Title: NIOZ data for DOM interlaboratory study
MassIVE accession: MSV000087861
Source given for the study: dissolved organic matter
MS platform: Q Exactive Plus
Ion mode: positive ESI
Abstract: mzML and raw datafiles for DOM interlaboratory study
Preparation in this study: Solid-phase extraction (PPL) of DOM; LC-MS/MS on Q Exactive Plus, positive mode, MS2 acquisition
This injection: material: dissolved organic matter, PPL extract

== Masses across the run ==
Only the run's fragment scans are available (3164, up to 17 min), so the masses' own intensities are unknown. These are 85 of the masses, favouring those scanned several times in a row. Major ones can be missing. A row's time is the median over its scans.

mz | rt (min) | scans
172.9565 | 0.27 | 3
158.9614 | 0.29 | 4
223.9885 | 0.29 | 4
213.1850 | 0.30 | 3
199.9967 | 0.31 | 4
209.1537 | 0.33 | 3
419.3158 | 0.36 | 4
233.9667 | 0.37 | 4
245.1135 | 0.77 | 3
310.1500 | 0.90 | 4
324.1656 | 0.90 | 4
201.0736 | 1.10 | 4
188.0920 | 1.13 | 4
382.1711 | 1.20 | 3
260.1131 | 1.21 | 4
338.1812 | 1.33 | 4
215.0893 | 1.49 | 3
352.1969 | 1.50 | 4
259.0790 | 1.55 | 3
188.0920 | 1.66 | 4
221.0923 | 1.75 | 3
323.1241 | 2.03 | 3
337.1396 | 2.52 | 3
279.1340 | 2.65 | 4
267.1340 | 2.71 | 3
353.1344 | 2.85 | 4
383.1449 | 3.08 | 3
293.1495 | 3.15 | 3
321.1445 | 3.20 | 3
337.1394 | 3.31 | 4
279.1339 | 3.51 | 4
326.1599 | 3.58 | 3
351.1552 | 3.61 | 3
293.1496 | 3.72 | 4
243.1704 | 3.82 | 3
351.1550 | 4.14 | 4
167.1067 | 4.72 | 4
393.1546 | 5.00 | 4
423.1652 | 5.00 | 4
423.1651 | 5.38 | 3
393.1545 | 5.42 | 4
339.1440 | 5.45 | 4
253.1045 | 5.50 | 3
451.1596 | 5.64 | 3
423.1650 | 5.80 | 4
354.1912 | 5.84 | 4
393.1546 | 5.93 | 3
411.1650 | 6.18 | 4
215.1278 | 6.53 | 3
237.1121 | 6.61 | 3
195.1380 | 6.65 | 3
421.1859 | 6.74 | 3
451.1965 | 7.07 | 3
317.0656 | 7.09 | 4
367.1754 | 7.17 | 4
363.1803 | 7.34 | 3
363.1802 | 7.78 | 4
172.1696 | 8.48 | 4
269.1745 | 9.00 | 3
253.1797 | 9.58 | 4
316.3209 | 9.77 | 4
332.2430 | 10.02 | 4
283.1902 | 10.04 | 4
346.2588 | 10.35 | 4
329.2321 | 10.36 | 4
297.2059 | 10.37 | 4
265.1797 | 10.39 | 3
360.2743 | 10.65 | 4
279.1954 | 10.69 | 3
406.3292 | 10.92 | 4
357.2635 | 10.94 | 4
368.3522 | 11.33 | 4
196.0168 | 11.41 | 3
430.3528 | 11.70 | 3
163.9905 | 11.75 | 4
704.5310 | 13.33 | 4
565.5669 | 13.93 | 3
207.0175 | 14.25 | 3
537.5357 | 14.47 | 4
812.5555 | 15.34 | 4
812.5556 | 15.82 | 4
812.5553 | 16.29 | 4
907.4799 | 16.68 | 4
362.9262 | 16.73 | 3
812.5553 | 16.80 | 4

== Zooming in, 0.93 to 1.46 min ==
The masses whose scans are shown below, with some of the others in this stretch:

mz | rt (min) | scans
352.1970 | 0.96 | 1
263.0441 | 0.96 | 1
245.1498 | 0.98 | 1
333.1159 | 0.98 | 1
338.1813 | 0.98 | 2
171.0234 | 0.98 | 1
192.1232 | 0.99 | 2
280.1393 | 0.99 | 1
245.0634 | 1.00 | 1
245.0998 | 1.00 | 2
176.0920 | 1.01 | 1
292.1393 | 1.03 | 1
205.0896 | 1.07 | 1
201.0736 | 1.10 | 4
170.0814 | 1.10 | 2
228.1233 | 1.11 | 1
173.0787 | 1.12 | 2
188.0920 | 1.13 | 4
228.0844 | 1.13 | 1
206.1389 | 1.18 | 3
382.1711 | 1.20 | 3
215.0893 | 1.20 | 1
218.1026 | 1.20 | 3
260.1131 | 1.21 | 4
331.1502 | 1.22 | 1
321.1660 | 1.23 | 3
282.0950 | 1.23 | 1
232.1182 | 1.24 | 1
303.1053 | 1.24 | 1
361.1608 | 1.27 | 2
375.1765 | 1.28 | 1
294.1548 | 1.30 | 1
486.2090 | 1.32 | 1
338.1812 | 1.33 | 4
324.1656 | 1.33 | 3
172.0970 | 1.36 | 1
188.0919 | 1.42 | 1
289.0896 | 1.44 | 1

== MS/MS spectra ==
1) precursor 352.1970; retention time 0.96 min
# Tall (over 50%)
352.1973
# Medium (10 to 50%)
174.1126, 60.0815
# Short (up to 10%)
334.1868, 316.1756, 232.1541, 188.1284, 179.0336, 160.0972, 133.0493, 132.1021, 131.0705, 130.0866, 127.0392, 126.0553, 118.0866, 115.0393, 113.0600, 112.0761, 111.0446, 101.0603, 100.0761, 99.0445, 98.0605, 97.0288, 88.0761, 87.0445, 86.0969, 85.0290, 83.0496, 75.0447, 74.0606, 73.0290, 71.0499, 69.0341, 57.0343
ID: The ion is C15H30NO8+.
Peak formulas, by exact mass:
  57.0343 = C3H5O+
  60.0815 = C3H10N+
  69.0341 = C4H5O+
  71.0499 = C4H7O+
  73.0290 = C3H5O2+
  74.0606 = C3H8NO+
  75.0447 = C3H7O2+
  83.0496 = C5H7O+
  85.0290 = C4H5O2+
  86.0969 = C5H12N+
  87.0445 = C4H7O2+
  88.0761 = C4H10NO+
  97.0288 = C5H5O2+
  98.0605 = C5H8NO+
  99.0445 = C5H7O2+
  100.0761 = C5H10NO+
  101.0603 = C5H9O2+
  111.0446 = C6H7O2+
  112.0761 = C6H10NO+
  113.0600 = C6H9O2+
  115.0393 = C5H7O3+
  118.0866 = C5H12NO2+
  126.0553 = C6H8NO2+
  127.0392 = C6H7O3+
  130.0866 = C6H12NO2+
  131.0705 = C6H11O3+
  132.1021 = C6H14NO2+
  133.0493 = C5H9O4+
  160.0972 = C7H14NO3+
  174.1126 = C8H16NO3+
  179.0336 = C9H7O4+
  188.1284 = C9H18NO3+
  232.1541 = C11H22NO4+
  316.1756 = C15H26NO6+
  334.1868 = C15H28NO7+
  352.1973 = C15H30NO8+ precursor

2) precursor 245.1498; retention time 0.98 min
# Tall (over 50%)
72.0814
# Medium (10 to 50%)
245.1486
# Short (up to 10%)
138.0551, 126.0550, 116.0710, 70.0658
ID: The ion is C11H21N2O4+.
Peak formulas, by exact mass:
  70.0658 = C4H8N+
  72.0814 = C4H10N+
  245.1486 = C11H21N2O4+ precursor

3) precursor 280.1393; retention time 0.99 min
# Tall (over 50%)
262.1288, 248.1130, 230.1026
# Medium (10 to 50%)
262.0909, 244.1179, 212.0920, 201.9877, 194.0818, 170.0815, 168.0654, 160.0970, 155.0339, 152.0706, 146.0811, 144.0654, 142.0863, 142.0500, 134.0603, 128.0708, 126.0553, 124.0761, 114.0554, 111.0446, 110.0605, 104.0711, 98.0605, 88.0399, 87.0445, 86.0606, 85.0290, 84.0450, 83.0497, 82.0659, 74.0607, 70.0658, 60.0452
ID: Ion C11H22NO7+, likely [M+H]+ of C11H21NO7; structure open. Likely class: Organooxygen compounds.
Peak formulas, by exact mass:
  60.0452 = C2H6NO+
  70.0658 = C4H8N+
  74.0607 = C3H8NO+
  82.0659 = C5H8N+
  83.0497 = C5H7O+
  84.0450 = C4H6NO+
  85.0290 = C4H5O2+
  86.0606 = C4H8NO+
  87.0445 = C4H7O2+
  88.0399 = C3H6NO2+
  98.0605 = C5H8NO+
  104.0711 = C4H10NO2+
  110.0605 = C6H8NO+
  111.0446 = C6H7O2+
  114.0554 = C5H8NO2+
  124.0761 = C7H10NO+
  126.0553 = C6H8NO2+
  128.0708 = C6H10NO2+
  134.0603 = C8H8NO+
  142.0500 = C6H8NO3+
  142.0863 = C7H12NO2+
  144.0654 = C6H10NO3+
  146.0811 = C6H12NO3+
  152.0706 = C8H10NO2+
  160.0970 = C7H14NO3+
  168.0654 = C8H10NO3+
  170.0815 = C8H12NO3+
  194.0818 = C10H12NO3+
  212.0920 = C10H14NO4+
  230.1026 = C10H16NO5+
  244.1179 = C11H18NO5+
  248.1130 = C10H18NO6+
  262.1288 = C11H20NO6+

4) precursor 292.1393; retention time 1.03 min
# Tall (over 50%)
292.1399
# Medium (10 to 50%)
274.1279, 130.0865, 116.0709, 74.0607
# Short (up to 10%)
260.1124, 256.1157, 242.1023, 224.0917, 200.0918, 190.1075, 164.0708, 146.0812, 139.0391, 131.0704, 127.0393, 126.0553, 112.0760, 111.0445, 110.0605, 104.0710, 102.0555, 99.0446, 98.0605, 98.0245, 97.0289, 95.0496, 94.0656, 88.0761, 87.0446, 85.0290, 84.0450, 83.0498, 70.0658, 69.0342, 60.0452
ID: The ion is C12H22NO7+.
Peak formulas, by exact mass:
  60.0452 = C2H6NO+
  69.0342 = C4H5O+
  70.0658 = C4H8N+
  74.0607 = C3H8NO+
  83.0498 = C5H7O+
  84.0450 = C4H6NO+
  85.0290 = C4H5O2+
  87.0446 = C4H7O2+
  88.0761 = C4H10NO+
  94.0656 = C6H8N+
  95.0496 = C6H7O+
  97.0289 = C5H5O2+
  98.0245 = C4H4NO2+
  98.0605 = C5H8NO+
  99.0446 = C5H7O2+
  102.0555 = C4H8NO2+
  104.0710 = C4H10NO2+
  110.0605 = C6H8NO+
  111.0445 = C6H7O2+
  112.0760 = C6H10NO+
  116.0709 = C5H10NO2+
  126.0553 = C6H8NO2+
  127.0393 = C6H7O3+
  130.0865 = C6H12NO2+
  131.0704 = C6H11O3+
  139.0391 = C7H7O3+
  146.0812 = C6H12NO3+
  164.0708 = C9H10NO2+
  190.1075 = C8H16NO4+
  200.0918 = C9H14NO4+
  224.0917 = C11H14NO4+
  242.1023 = C11H16NO5+
  292.1399 = C12H22NO7+ precursor

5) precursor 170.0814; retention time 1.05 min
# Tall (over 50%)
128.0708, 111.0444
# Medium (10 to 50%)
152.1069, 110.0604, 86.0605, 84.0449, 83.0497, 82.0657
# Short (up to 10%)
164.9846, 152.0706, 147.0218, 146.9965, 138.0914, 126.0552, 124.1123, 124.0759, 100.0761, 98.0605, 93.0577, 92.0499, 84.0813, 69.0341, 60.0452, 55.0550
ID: The ion is C8H12NO3+.
Peak formulas, by exact mass:
  60.0452 = C2H6NO+
  82.0657 = C5H8N+
  83.0497 = C5H7O+
  84.0449 = C4H6NO+
  86.0605 = C4H8NO+
  92.0499 = C6H6N+
  98.0605 = C5H8NO+
  100.0761 = C5H10NO+
  110.0604 = C6H8NO+
  111.0444 = C6H7O2+
  124.0759 = C7H10NO+
  126.0552 = C6H8NO2+
  128.0708 = C6H10NO2+
  152.0706 = C8H10NO2+

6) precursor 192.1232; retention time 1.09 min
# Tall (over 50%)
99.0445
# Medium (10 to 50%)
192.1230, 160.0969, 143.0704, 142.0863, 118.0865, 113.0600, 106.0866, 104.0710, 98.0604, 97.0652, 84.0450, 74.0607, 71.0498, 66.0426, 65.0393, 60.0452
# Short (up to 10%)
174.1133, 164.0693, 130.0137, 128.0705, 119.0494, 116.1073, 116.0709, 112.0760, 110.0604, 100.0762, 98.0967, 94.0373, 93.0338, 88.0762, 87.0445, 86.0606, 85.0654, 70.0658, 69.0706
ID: The ion is C8H18NO4+.
Peak formulas, by exact mass:
  60.0452 = C2H6NO+
  65.0393 = C5H5+
  69.0706 = C5H9+
  70.0658 = C4H8N+
  71.0498 = C4H7O+
  74.0607 = C3H8NO+
  84.0450 = C4H6NO+
  85.0654 = C5H9O+
  86.0606 = C4H8NO+
  87.0445 = C4H7O2+
  88.0762 = C4H10NO+
  93.0338 = C6H5O+
  97.0652 = C6H9O+
  98.0604 = C5H8NO+
  99.0445 = C5H7O2+
  100.0762 = C5H10NO+
  104.0710 = C4H10NO2+
  106.0866 = C4H12NO2+
  112.0760 = C6H10NO+
  113.0600 = C6H9O2+
  116.0709 = C5H10NO2+
  116.1073 = C6H14NO+
  118.0865 = C5H12NO2+
  142.0863 = C7H12NO2+
  143.0704 = C7H11O3+
  160.0969 = C7H14NO3+
  192.1230 = C8H18NO4+ precursor

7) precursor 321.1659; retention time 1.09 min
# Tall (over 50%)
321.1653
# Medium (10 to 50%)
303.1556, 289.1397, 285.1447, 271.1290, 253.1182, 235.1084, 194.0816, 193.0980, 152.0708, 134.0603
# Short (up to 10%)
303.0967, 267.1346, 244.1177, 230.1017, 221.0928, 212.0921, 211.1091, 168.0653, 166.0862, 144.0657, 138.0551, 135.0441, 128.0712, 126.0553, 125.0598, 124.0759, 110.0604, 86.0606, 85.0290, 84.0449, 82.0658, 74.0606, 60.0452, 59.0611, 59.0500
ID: Ion C13H25N2O7+, likely [M+H]+ of C13H24N2O7; structure open.
Peak formulas, by exact mass:
  59.0500 = C3H7O+
  59.0611 = C2H7N2+
  60.0452 = C2H6NO+
  74.0606 = C3H8NO+
  82.0658 = C5H8N+
  84.0449 = C4H6NO+
  85.0290 = C4H5O2+
  86.0606 = C4H8NO+
  110.0604 = C6H8NO+
  124.0759 = C7H10NO+
  125.0598 = C7H9O2+
  126.0553 = C6H8NO2+
  128.0712 = C6H10NO2+
  134.0603 = C8H8NO+
  135.0441 = C8H7O2+
  138.0551 = C7H8NO2+
  144.0657 = C6H10NO3+
  152.0708 = C8H10NO2+
  166.0862 = C9H12NO2+
  168.0653 = C8H10NO3+
  193.0980 = C10H13N2O2+
  194.0816 = C10H12NO3+
  211.1091 = C10H15N2O3+
  212.0921 = C10H14NO4+
  221.0928 = C11H13N2O3+
  235.1084 = C12H15N2O3+
  244.1177 = C11H18NO5+
  253.1182 = C12H17N2O4+
  267.1346 = C13H19N2O4+
  271.1290 = C12H19N2O5+
  285.1447 = C13H21N2O5+
  289.1397 = C12H21N2O6+
  303.1556 = C13H23N2O6+
  321.1653 = C13H25N2O7+ precursor

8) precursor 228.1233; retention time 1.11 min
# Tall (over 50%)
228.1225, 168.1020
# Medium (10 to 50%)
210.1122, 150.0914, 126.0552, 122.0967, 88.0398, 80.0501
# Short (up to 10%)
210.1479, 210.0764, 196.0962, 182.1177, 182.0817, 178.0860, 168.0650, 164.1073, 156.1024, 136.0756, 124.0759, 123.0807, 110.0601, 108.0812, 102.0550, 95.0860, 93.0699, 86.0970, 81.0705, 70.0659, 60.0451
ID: Ion C11H18NO4+, likely [M+H]+ of C11H17NO4; structure open.
Peak formulas, by exact mass:
  80.0501 = C5H6N+
  86.0970 = C5H12N+
  88.0398 = C3H6NO2+
  95.0860 = C7H11+
  122.0967 = C8H12N+
  123.0807 = C8H11O+
  126.0552 = C6H8NO2+
  150.0914 = C9H12NO+
  156.1024 = C8H14NO2+
  164.1073 = C10H14NO+
  168.1020 = C9H14NO2+
  182.1177 = C10H16NO2+
  210.1122 = C11H16NO3+
  228.1225 = C11H18NO4+ precursor

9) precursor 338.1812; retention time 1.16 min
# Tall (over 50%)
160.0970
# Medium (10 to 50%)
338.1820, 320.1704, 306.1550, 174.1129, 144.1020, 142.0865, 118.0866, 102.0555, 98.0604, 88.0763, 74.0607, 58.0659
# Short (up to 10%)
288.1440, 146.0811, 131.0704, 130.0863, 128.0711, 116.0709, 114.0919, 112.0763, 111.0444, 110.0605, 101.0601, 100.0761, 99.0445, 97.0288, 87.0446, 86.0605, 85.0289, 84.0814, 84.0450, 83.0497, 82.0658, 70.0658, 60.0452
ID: The ion is C14H28NO8+.
Peak formulas, by exact mass:
  58.0659 = C3H8N+
  70.0658 = C4H8N+
  74.0607 = C3H8NO+
  82.0658 = C5H8N+
  84.0450 = C4H6NO+
  84.0814 = C5H10N+
  85.0289 = C4H5O2+
  86.0605 = C4H8NO+
  87.0446 = C4H7O2+
  88.0763 = C4H10NO+
  98.0604 = C5H8NO+
  100.0761 = C5H10NO+
  102.0555 = C4H8NO2+
  112.0763 = C6H10NO+
  114.0919 = C6H12NO+
  116.0709 = C5H10NO2+
  118.0866 = C5H12NO2+
  130.0863 = C6H12NO2+
  142.0865 = C7H12NO2+
  144.1020 = C7H14NO2+
  160.0970 = C7H14NO3+
  174.1129 = C8H16NO3+
  306.1550 = C13H24NO7+
  320.1704 = C14H26NO7+
  338.1820 = C14H28NO8+ precursor

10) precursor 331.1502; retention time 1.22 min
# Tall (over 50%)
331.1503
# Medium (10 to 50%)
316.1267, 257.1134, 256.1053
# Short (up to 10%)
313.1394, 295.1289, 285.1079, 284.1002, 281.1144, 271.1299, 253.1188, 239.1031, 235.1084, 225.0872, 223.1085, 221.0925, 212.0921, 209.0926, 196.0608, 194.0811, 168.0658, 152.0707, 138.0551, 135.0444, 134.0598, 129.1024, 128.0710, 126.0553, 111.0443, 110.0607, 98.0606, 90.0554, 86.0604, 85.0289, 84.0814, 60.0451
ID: Ion C14H23N2O7+, likely [M+H]+ of C14H22N2O7; structure open.
Peak formulas, by exact mass:
  60.0451 = C2H6NO+
  84.0814 = C5H10N+
  86.0604 = C4H8NO+
  98.0606 = C5H8NO+
  110.0607 = C6H8NO+
  111.0443 = C6H7O2+
  126.0553 = C6H8NO2+
  128.0710 = C6H10NO2+
  129.1024 = C6H13N2O+
  134.0598 = C8H8NO+
  135.0444 = C8H7O2+
  138.0551 = C7H8NO2+
  152.0707 = C8H10NO2+
  168.0658 = C8H10NO3+
  194.0811 = C10H12NO3+
  196.0608 = C9H10NO4+
  209.0926 = C10H13N2O3+
  221.0925 = C11H13N2O3+
  223.1085 = C11H15N2O3+
  225.0872 = C10H13N2O4+
  235.1084 = C12H15N2O3+
  239.1031 = C11H15N2O4+
  253.1188 = C12H17N2O4+
  256.1053 = C11H16N2O5+•
  257.1134 = C11H17N2O5+
  271.1299 = C12H19N2O5+
  281.1144 = C13H17N2O5+
  295.1289 = C14H19N2O5+
  313.1394 = C14H21N2O6+
  316.1267 = C13H20N2O7+•
  331.1503 = C14H23N2O7+ precursor

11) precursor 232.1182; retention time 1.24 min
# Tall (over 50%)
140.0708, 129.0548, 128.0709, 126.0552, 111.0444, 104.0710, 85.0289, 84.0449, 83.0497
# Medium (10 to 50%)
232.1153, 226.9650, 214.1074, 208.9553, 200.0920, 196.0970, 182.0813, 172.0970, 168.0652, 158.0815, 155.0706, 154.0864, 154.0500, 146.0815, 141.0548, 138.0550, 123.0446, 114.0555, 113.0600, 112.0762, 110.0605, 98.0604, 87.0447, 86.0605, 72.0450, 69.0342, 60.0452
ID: The ion is C10H18NO5+.
Peak formulas, by exact mass:
  60.0452 = C2H6NO+
  69.0342 = C4H5O+
  72.0450 = C3H6NO+
  83.0497 = C5H7O+
  84.0449 = C4H6NO+
  85.0289 = C4H5O2+
  86.0605 = C4H8NO+
  87.0447 = C4H7O2+
  98.0604 = C5H8NO+
  104.0710 = C4H10NO2+
  110.0605 = C6H8NO+
  111.0444 = C6H7O2+
  112.0762 = C6H10NO+
  113.0600 = C6H9O2+
  114.0555 = C5H8NO2+
  123.0446 = C7H7O2+
  126.0552 = C6H8NO2+
  128.0709 = C6H10NO2+
  129.0548 = C6H9O3+
  138.0550 = C7H8NO2+
  140.0708 = C7H10NO2+
  141.0548 = C7H9O3+
  146.0815 = C6H12NO3+
  154.0500 = C7H8NO3+
  154.0864 = C8H12NO2+
  155.0706 = C8H11O3+
  158.0815 = C7H12NO3+
  168.0652 = C8H10NO3+
  172.0970 = C8H14NO3+
  182.0813 = C9H12NO3+
  196.0970 = C10H14NO3+
  200.0920 = C9H14NO4+
  214.1074 = C10H16NO4+

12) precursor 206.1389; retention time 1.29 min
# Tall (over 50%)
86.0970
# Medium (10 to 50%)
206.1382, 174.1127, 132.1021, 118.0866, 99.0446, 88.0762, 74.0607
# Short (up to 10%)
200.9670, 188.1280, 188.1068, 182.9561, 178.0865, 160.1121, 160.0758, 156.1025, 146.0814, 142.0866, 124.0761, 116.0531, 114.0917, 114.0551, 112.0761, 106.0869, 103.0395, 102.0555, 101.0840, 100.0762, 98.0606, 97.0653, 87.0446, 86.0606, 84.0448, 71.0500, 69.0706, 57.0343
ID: The ion is C9H20NO4+.
Peak formulas, by exact mass:
  57.0343 = C3H5O+
  69.0706 = C5H9+
  71.0500 = C4H7O+
  74.0607 = C3H8NO+
  84.0448 = C4H6NO+
  86.0606 = C4H8NO+
  86.0970 = C5H12N+
  87.0446 = C4H7O2+
  88.0762 = C4H10NO+
  97.0653 = C6H9O+
  98.0606 = C5H8NO+
  99.0446 = C5H7O2+
  100.0762 = C5H10NO+
  102.0555 = C4H8NO2+
  103.0395 = C4H7O3+
  106.0869 = C4H12NO2+
  112.0761 = C6H10NO+
  114.0917 = C6H12NO+
  118.0866 = C5H12NO2+
  124.0761 = C7H10NO+
  132.1021 = C6H14NO2+
  142.0866 = C7H12NO2+
  146.0814 = C6H12NO3+
  156.1025 = C8H14NO2+
  174.1127 = C8H16NO3+
  188.1280 = C9H18NO3+
  206.1382 = C9H20NO4+ precursor

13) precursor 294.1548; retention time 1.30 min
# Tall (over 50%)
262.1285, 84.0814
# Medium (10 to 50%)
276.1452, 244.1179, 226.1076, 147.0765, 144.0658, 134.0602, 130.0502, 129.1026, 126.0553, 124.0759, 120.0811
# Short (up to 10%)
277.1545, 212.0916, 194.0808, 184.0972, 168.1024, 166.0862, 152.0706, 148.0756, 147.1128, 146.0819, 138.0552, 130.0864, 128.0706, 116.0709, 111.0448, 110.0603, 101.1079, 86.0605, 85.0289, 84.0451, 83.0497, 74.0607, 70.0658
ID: Ion C12H24NO7+, likely [M+H]+ of C12H23NO7; structure open.
Peak formulas, by exact mass:
  70.0658 = C4H8N+
  74.0607 = C3H8NO+
  83.0497 = C5H7O+
  84.0451 = C4H6NO+
  84.0814 = C5H10N+
  85.0289 = C4H5O2+
  86.0605 = C4H8NO+
  110.0603 = C6H8NO+
  111.0448 = C6H7O2+
  116.0709 = C5H10NO2+
  120.0811 = C8H10N+
  124.0759 = C7H10NO+
  126.0553 = C6H8NO2+
  128.0706 = C6H10NO2+
  130.0502 = C5H8NO3+
  130.0864 = C6H12NO2+
  134.0602 = C8H8NO+
  138.0552 = C7H8NO2+
  144.0658 = C6H10NO3+
  146.0819 = C6H12NO3+
  148.0756 = C9H10NO+
  152.0706 = C8H10NO2+
  166.0862 = C9H12NO2+
  168.1024 = C9H14NO2+
  184.0972 = C9H14NO3+
  194.0808 = C10H12NO3+
  212.0916 = C10H14NO4+
  226.1076 = C11H16NO4+
  244.1179 = C11H18NO5+
  262.1285 = C11H20NO6+
  276.1452 = C12H22NO6+

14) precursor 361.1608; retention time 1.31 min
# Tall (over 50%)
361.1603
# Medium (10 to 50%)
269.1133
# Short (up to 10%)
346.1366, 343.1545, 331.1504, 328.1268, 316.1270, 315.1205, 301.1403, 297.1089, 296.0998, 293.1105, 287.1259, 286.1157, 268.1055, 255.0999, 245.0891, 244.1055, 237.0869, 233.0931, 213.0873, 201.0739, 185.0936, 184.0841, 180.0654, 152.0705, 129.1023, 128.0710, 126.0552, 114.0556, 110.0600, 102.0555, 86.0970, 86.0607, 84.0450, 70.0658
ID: Ion C15H25N2O8+, likely [M+H]+ of C15H24N2O8; structure open. Likely class: Carboxylic acids and derivatives.
Peak formulas, by exact mass:
  70.0658 = C4H8N+
  84.0450 = C4H6NO+
  86.0970 = C5H12N+
  102.0555 = C4H8NO2+
  110.0600 = C6H8NO+
  114.0556 = C5H8NO2+
  126.0552 = C6H8NO2+
  128.0710 = C6H10NO2+
  129.1023 = C6H13N2O+
  152.0705 = C8H10NO2+
  180.0654 = C9H10NO3+
  184.0841 = C8H12N2O3+•
  213.0873 = C9H13N2O4+
  233.0931 = C12H13N2O3+
  244.1055 = C10H16N2O5+•
  268.1055 = C12H16N2O5+•
  269.1133 = C12H17N2O5+
  297.1089 = C13H17N2O6+
  301.1403 = C13H21N2O6+
  315.1205 = C13H19N2O7+
  328.1268 = C14H20N2O7+•
  331.1504 = C14H23N2O7+
  361.1603 = C15H25N2O8+ precursor

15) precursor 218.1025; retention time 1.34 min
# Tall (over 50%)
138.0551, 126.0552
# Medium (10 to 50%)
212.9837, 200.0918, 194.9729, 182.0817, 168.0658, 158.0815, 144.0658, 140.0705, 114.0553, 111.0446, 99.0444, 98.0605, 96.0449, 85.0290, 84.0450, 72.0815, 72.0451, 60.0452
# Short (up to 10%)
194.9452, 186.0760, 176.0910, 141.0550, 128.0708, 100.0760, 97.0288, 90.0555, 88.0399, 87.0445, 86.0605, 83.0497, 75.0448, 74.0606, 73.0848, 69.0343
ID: The ion is C9H16NO5+. Possibly formed in the source.
Peak formulas, by exact mass:
  60.0452 = C2H6NO+
  69.0343 = C4H5O+
  72.0451 = C3H6NO+
  72.0815 = C4H10N+
  74.0606 = C3H8NO+
  75.0448 = C3H7O2+
  83.0497 = C5H7O+
  84.0450 = C4H6NO+
  85.0290 = C4H5O2+
  86.0605 = C4H8NO+
  87.0445 = C4H7O2+
  88.0399 = C3H6NO2+
  90.0555 = C3H8NO2+
  96.0449 = C5H6NO+
  97.0288 = C5H5O2+
  98.0605 = C5H8NO+
  99.0444 = C5H7O2+
  100.0760 = C5H10NO+
  111.0446 = C6H7O2+
  114.0553 = C5H8NO2+
  126.0552 = C6H8NO2+
  128.0708 = C6H10NO2+
  138.0551 = C7H8NO2+
  140.0705 = C7H10NO2+
  141.0550 = C7H9O3+
  144.0658 = C6H10NO3+
  158.0815 = C7H12NO3+
  168.0658 = C8H10NO3+
  182.0817 = C9H12NO3+
  186.0760 = C8H12NO4+
  200.0918 = C9H14NO4+

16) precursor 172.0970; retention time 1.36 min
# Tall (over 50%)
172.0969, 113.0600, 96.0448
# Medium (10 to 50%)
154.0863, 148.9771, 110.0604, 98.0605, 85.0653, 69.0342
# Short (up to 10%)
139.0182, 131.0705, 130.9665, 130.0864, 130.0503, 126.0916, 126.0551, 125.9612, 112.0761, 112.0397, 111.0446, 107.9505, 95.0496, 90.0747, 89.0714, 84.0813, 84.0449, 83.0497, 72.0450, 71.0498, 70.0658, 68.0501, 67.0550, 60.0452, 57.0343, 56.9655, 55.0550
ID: The ion is C8H14NO3+.
Peak formulas, by exact mass:
  55.0550 = C4H7+
  57.0343 = C3H5O+
  60.0452 = C2H6NO+
  69.0342 = C4H5O+
  71.0498 = C4H7O+
  72.0450 = C3H6NO+
  84.0449 = C4H6NO+
  85.0653 = C5H9O+
  95.0496 = C6H7O+
  96.0448 = C5H6NO+
  98.0605 = C5H8NO+
  110.0604 = C6H8NO+
  112.0397 = C5H6NO2+
  112.0761 = C6H10NO+
  113.0600 = C6H9O2+
  130.0864 = C6H12NO2+
  131.0705 = C6H11O3+
  154.0863 = C8H12NO2+
  172.0969 = C8H14NO3+ precursor

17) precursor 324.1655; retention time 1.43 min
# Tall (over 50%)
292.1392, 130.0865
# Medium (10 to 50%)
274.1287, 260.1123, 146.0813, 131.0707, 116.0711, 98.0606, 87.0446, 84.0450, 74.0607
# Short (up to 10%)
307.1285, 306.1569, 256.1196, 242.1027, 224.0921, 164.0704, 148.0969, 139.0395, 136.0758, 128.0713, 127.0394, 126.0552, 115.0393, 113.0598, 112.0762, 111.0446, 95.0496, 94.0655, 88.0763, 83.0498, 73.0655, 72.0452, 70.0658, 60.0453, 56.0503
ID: The ion is C13H26NO8+.
Peak formulas, by exact mass:
  56.0503 = C3H6N+
  60.0453 = C2H6NO+
  70.0658 = C4H8N+
  72.0452 = C3H6NO+
  73.0655 = C4H9O+
  74.0607 = C3H8NO+
  83.0498 = C5H7O+
  84.0450 = C4H6NO+
  87.0446 = C4H7O2+
  88.0763 = C4H10NO+
  94.0655 = C6H8N+
  95.0496 = C6H7O+
  98.0606 = C5H8NO+
  111.0446 = C6H7O2+
  112.0762 = C6H10NO+
  113.0598 = C6H9O2+
  115.0393 = C5H7O3+
  116.0711 = C5H10NO2+
  126.0552 = C6H8NO2+
  127.0394 = C6H7O3+
  128.0713 = C6H10NO2+
  130.0865 = C6H12NO2+
  131.0707 = C6H11O3+
  136.0758 = C8H10NO+
  139.0395 = C7H7O3+
  146.0813 = C6H12NO3+
  148.0969 = C6H14NO3+
  164.0704 = C9H10NO2+
  224.0921 = C11H14NO4+
  242.1027 = C11H16NO5+
  256.1196 = C12H18NO5+
  274.1287 = C12H20NO6+
  292.1392 = C12H22NO7+

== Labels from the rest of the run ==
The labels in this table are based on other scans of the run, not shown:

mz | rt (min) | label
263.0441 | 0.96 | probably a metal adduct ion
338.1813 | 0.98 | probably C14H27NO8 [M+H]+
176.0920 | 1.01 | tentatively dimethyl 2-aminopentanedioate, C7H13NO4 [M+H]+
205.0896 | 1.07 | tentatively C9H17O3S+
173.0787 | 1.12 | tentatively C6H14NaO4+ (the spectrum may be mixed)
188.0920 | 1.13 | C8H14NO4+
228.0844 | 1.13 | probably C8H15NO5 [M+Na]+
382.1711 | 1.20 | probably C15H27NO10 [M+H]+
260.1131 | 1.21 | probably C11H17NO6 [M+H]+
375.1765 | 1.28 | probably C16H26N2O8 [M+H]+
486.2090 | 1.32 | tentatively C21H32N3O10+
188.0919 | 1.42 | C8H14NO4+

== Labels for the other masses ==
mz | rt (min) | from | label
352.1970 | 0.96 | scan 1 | C15H30NO8+
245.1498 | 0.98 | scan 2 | C11H21N2O4+
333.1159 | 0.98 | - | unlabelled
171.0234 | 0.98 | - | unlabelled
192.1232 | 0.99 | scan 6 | C8H18NO4+
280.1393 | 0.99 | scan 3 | probably C11H21NO7 [M+H]+
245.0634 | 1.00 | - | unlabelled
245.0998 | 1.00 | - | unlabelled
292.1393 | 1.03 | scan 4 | C12H22NO7+
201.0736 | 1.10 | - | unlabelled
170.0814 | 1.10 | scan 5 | C8H12NO3+
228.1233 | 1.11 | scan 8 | probably C11H17NO4 [M+H]+
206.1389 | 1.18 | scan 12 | C9H20NO4+
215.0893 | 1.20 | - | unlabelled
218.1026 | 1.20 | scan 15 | C9H16NO5+
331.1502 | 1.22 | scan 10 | probably C14H22N2O7 [M+H]+
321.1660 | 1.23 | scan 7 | probably C13H24N2O7 [M+H]+
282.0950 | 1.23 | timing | probably [M+Na]+ of the molecule that gives 260.1131 (C11H17NO6)
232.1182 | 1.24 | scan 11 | C10H18NO5+
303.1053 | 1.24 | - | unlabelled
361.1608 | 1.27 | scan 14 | probably C15H24N2O8 [M+H]+
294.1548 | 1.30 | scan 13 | probably C12H23NO7 [M+H]+
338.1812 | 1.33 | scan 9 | C14H28NO8+
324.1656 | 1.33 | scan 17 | C13H26NO8+
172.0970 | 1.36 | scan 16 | C8H14NO3+
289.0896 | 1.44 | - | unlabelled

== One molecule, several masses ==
- At 1.21 min, 2 masses probably come from one molecule, C11H17NO6: 260.1131 [M+H]+ and 282.0950 [M+Na]+.